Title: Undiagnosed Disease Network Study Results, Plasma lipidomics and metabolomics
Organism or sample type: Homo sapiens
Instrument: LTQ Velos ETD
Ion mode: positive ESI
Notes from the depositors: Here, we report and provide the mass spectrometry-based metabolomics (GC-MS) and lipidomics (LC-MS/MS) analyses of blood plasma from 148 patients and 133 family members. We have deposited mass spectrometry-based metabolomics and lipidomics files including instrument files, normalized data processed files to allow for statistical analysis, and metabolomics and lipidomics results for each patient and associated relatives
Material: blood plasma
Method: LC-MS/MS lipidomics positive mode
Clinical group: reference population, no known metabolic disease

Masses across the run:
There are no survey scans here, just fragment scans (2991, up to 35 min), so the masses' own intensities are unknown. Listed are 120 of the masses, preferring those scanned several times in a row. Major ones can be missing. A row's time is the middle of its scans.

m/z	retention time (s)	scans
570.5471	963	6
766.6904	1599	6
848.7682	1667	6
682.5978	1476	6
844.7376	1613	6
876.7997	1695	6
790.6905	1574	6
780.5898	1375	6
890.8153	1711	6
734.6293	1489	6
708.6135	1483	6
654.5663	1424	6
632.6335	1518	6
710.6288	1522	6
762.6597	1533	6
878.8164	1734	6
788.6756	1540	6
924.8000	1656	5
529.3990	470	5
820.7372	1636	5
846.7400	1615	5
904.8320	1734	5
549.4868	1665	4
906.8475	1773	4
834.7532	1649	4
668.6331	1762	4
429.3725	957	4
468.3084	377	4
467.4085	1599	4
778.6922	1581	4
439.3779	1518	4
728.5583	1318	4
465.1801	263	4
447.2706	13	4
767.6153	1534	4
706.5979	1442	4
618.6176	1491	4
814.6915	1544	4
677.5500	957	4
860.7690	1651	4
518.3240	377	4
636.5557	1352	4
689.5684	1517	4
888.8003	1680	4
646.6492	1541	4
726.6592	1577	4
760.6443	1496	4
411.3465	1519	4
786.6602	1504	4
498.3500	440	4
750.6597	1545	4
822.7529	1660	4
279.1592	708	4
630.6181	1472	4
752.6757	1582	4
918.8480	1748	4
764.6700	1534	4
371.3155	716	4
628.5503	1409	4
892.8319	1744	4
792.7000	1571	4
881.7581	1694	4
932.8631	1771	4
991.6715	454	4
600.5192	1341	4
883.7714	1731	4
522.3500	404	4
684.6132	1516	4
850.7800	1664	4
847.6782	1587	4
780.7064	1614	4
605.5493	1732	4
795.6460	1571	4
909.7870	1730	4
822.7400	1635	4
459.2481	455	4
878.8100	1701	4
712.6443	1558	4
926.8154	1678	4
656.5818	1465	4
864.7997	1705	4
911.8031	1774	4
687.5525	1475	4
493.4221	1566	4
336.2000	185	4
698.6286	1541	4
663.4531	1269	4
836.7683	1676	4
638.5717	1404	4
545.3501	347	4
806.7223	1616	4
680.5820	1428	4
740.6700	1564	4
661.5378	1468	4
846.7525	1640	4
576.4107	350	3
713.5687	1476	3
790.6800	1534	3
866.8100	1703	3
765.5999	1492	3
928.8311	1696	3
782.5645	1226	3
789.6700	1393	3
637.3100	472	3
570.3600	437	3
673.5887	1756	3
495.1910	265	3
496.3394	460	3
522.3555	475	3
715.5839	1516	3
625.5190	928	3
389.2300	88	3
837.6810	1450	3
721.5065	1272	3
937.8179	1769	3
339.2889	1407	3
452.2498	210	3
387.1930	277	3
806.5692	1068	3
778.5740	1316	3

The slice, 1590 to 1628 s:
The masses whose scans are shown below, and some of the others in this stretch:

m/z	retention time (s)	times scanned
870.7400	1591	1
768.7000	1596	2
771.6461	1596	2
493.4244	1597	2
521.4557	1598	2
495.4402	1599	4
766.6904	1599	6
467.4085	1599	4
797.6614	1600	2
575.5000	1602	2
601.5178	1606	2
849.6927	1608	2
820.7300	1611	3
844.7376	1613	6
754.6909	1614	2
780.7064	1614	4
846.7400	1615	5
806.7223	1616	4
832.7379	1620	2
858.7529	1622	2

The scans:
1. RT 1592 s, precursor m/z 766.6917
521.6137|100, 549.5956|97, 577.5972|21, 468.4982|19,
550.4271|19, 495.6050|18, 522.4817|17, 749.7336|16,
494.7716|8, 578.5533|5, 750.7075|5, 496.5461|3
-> Best ion formula, uncertain: C47H92NO6+.

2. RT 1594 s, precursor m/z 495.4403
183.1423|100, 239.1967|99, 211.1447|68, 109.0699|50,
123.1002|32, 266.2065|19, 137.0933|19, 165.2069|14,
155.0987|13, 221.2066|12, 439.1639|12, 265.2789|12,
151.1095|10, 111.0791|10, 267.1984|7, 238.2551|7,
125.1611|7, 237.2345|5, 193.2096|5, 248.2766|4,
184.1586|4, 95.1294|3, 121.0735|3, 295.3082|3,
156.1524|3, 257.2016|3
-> The ion is C31H59O4+. A better scan would help confirm this. Some main peaks are unassigned, so the spectrum may be mixed.

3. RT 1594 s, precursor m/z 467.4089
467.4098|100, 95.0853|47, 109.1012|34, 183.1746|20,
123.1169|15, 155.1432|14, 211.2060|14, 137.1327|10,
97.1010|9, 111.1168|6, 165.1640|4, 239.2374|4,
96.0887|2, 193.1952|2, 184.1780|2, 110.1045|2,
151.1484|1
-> Best ion formula, uncertain: C29H55O4+.
Fragment ions:
  467.4098: precursor
  239.2374: C16H31O+
  211.2060: C14H27O+
  193.1952: C14H25+
  183.1746: C12H23O+
  165.1640: C12H21+
  155.1432: C10H19O+
  137.1327: C10H17+
  123.1169: C9H15+
  111.1168: C8H15+
  109.1012: C8H13+
  97.1010: C7H13+
  95.0853: C7H11+

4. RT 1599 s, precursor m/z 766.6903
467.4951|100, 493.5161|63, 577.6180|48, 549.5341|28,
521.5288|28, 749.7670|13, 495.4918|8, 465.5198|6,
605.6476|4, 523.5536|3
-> The ion is C47H92NO6+. A better scan would help confirm this.

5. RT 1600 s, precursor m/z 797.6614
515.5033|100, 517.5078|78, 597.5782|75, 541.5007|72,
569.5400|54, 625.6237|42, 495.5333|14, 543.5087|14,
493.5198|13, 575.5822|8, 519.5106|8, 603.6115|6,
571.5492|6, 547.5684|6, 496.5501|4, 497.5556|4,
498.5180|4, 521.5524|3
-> The ion is C49H90NaO6+. A better scan would help confirm this.

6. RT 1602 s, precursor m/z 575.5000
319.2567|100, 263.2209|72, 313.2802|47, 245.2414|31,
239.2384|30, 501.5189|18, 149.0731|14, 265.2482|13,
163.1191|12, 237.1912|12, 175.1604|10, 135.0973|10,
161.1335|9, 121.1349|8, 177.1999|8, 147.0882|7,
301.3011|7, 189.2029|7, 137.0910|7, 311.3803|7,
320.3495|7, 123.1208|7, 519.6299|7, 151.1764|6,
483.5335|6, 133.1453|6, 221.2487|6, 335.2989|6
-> The ion is C37H67O4+. A better scan would help confirm this. Some main peaks are unassigned, so the spectrum may be mixed.

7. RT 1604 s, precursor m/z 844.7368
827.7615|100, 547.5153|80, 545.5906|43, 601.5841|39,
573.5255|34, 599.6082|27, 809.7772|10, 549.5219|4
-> Best ion formula, uncertain: C53H98NO6+.

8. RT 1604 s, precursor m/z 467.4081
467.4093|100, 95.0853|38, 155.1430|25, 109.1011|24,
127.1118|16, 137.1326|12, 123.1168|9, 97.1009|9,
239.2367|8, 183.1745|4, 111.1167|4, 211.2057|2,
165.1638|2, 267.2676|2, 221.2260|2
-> Best ion formula, uncertain: C29H55O4+.
Fragment ions:
  467.4093: precursor
  267.2676: C18H35O+
  239.2367: C16H31O+
  221.2260: C16H29+
  211.2057: C14H27O+
  183.1745: C12H23O+
  165.1638: C12H21+
  155.1430: C10H19O+
  137.1326: C10H17+
  127.1118: C8H15O+
  123.1168: C9H15+
  111.1167: C8H15+
  109.1011: C8H13+
  97.1009: C7H13+
  95.0853: C7H11+

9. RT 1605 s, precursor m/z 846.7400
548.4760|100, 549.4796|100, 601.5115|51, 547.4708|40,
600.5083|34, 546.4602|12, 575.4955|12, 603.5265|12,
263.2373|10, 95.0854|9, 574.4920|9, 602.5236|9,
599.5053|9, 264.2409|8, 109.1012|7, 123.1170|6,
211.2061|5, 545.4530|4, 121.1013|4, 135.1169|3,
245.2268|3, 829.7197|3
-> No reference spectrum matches. Formula: undetermined. Fragments with one fitting formula: 123.1170 C9H15+, 109.1012 C8H13+, 95.0854 C7H11+.

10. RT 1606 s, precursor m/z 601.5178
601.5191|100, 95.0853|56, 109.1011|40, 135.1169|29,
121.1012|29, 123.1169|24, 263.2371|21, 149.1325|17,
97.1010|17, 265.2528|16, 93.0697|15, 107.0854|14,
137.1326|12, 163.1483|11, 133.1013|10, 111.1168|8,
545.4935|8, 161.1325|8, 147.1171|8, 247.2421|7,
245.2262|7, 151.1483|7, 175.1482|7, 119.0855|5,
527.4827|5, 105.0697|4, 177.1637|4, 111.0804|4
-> Best ion formula, uncertain: C39H69O4+. (p = 0.85).
Fragment ions:
  601.5191: precursor
  545.4935: C36H65O3+ loss of C3H4O
  527.4827: C36H63O2+ loss of C3H6O2
  265.2528: C18H33O+
  263.2371: C18H31O+
  247.2421: C18H31+
  245.2262: C18H29+
  177.1637: C13H21+
  175.1482: C13H19+
  163.1483: C12H19+
  161.1325: C12H17+
  151.1483: C11H19+
  149.1325: C11H17+
  147.1171: C11H15+
  137.1326: C10H17+
  135.1169: C10H15+
  133.1013: C10H13+
  123.1169: C9H15+
  121.1012: C9H13+
  119.0855: C9H11+
  111.1168: C8H15+
  111.0804: C7H11O+
  109.1011: C8H13+
  107.0854: C8H11+
  105.0697: C8H9+
  97.1010: C7H13+
  95.0853: C7H11+
  93.0697: C7H9+

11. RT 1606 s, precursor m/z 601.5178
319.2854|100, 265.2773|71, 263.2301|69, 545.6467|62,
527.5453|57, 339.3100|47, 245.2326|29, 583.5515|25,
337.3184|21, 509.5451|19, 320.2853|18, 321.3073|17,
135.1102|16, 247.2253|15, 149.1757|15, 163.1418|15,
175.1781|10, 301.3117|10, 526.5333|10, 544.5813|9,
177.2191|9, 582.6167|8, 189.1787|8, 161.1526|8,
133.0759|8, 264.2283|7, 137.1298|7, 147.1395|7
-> Best ion formula, uncertain: C39H69O4+.

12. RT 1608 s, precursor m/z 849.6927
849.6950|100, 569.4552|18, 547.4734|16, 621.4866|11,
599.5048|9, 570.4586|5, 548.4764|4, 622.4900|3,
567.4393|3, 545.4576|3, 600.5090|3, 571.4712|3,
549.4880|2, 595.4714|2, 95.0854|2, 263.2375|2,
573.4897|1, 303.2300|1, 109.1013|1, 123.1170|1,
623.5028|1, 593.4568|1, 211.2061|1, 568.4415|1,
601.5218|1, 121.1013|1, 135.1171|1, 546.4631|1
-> Best ion formula, uncertain: C53H94NaO6+.
Fragment ions:
  849.6950: precursor
  621.4866: C39H66NaO4+
  601.5218: C39H69O4+
  599.5048: C39H67O4+
  593.4568: C37H62NaO4+
  573.4897: C37H65O4+
  549.4880: C35H65O4+
  547.4734: C35H63O4+
  545.4576: C35H61O4+
  303.2300: C18H32NaO2+
  263.2375: C18H31O+
  211.2061: C14H27O+
  123.1170: C9H15+
  121.1013: C9H13+
  109.1013: C8H13+
  95.0854: C7H11+

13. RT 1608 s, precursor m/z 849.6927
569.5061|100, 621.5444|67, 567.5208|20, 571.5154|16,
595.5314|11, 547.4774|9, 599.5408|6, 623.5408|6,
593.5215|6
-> Best ion formula, uncertain: C53H94NaO6+.
Fragment ions:
  623.5408: C42H71O3+
  599.5408: C40H71O3+
  595.5314: C37H71O5+

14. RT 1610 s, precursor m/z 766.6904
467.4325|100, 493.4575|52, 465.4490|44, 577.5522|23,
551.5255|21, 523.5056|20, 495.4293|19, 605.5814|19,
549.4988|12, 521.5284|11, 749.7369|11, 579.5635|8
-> Best ion formula, uncertain: C47H92NO6+. A better scan would help confirm this.

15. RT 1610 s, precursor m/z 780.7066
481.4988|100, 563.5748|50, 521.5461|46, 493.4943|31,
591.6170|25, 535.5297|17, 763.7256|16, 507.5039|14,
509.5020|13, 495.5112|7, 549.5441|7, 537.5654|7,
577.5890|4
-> The ion is C48H94NO6+. A better scan would help confirm this.

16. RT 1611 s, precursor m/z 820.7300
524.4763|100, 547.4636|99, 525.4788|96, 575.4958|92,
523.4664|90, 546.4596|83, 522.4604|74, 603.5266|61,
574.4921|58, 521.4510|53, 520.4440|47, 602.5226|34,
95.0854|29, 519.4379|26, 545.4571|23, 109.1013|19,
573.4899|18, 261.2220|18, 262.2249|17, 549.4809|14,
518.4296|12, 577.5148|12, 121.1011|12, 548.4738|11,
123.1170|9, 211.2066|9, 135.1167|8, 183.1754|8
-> Best ion formula, uncertain: C51H96NO6+. What was isolated is the M+2 isotope of that ion.

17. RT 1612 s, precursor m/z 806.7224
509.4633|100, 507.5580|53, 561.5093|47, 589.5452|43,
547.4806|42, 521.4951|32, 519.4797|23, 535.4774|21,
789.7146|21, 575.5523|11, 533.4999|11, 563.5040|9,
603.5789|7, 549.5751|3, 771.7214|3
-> The ion is C50H96NO6+.

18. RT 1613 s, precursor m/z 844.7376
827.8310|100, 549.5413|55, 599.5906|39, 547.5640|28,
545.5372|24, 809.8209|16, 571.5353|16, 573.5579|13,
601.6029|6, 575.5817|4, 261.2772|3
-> The ion is C53H98NO6+. A better scan would help confirm this.

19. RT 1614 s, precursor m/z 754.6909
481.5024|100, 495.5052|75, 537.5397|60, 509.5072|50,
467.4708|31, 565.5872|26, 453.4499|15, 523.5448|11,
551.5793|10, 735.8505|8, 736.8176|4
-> The ion is C46H92NO6+. A better scan would help confirm this.

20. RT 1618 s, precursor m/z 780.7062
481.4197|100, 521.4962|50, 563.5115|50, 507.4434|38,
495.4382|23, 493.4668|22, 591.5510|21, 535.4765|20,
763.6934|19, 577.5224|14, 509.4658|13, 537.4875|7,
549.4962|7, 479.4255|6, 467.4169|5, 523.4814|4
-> The ion is C48H94NO6+. A better scan would help confirm this.

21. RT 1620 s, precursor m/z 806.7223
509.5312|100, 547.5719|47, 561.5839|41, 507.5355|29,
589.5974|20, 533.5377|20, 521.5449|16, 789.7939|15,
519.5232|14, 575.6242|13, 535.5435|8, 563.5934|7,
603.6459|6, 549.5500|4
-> Best ion formula, uncertain: C50H96NO6+. (p = 0.63).
Fragment ions:
  603.6459: C42H83O+
  535.5435: C36H71O2+
  509.5312: C34H69O2+

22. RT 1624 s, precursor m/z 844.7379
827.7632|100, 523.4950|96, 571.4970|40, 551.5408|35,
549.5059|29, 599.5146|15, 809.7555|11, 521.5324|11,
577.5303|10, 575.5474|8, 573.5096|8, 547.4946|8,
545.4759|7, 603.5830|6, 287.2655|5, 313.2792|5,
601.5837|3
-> The ion is C53H98NO6+. A better scan would help confirm this. (p = 0.96).
Fragment ions:
  573.5096: C34H69O6+
  571.4970: C37H65NO3+•
  551.5408: C36H71O3+
  547.4946: C32H67O6+
  545.4759: C32H65O6+

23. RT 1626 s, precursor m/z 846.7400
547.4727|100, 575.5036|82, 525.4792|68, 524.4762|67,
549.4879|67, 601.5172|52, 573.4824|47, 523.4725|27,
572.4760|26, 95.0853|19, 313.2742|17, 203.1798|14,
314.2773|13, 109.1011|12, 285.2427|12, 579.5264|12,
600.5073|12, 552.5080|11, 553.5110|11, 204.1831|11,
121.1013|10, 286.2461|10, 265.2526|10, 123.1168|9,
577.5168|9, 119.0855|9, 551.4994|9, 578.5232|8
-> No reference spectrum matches. Formula: undetermined. Fragments with one fitting formula: 123.1168 C9H15+, 121.1013 C9H13+, 119.0855 C9H11+, 109.1011 C8H13+, 95.0853 C7H11+.

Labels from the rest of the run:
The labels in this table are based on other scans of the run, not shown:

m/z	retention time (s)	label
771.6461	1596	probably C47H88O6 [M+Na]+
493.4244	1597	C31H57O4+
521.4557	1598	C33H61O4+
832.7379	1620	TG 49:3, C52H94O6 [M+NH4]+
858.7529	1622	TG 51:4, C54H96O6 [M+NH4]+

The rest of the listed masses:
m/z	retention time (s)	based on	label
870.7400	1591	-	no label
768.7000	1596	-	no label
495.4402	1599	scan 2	probably C31H59O4+ (the spectrum may be mixed)
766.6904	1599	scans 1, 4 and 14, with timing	probably [M+NH4]+ of the molecule that gives 771.6461 (C47H88O6)
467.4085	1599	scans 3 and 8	tentatively C29H55O4+
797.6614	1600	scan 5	probably C49H90NaO6+
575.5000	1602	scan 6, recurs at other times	probably C37H67O4+ (the spectrum may be mixed) (perhaps background, or a peak's tail)
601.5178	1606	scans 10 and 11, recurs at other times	tentatively C39H69O4+ (perhaps background, or a peak's tail)
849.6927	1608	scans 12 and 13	tentatively C53H94NaO6+
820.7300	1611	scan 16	perhaps an isotope peak of C51H96NO6+
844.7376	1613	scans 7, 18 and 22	tentatively C53H98NO6+
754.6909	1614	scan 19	probably C46H92NO6+
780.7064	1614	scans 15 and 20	probably C48H94NO6+
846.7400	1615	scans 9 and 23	no label
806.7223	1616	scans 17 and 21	probably C50H96NO6+

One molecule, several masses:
- At 1596 s, 2 masses probably come from one molecule, C47H88O6: 771.6461 [M+Na]+ and 766.6904 [M+NH4]+.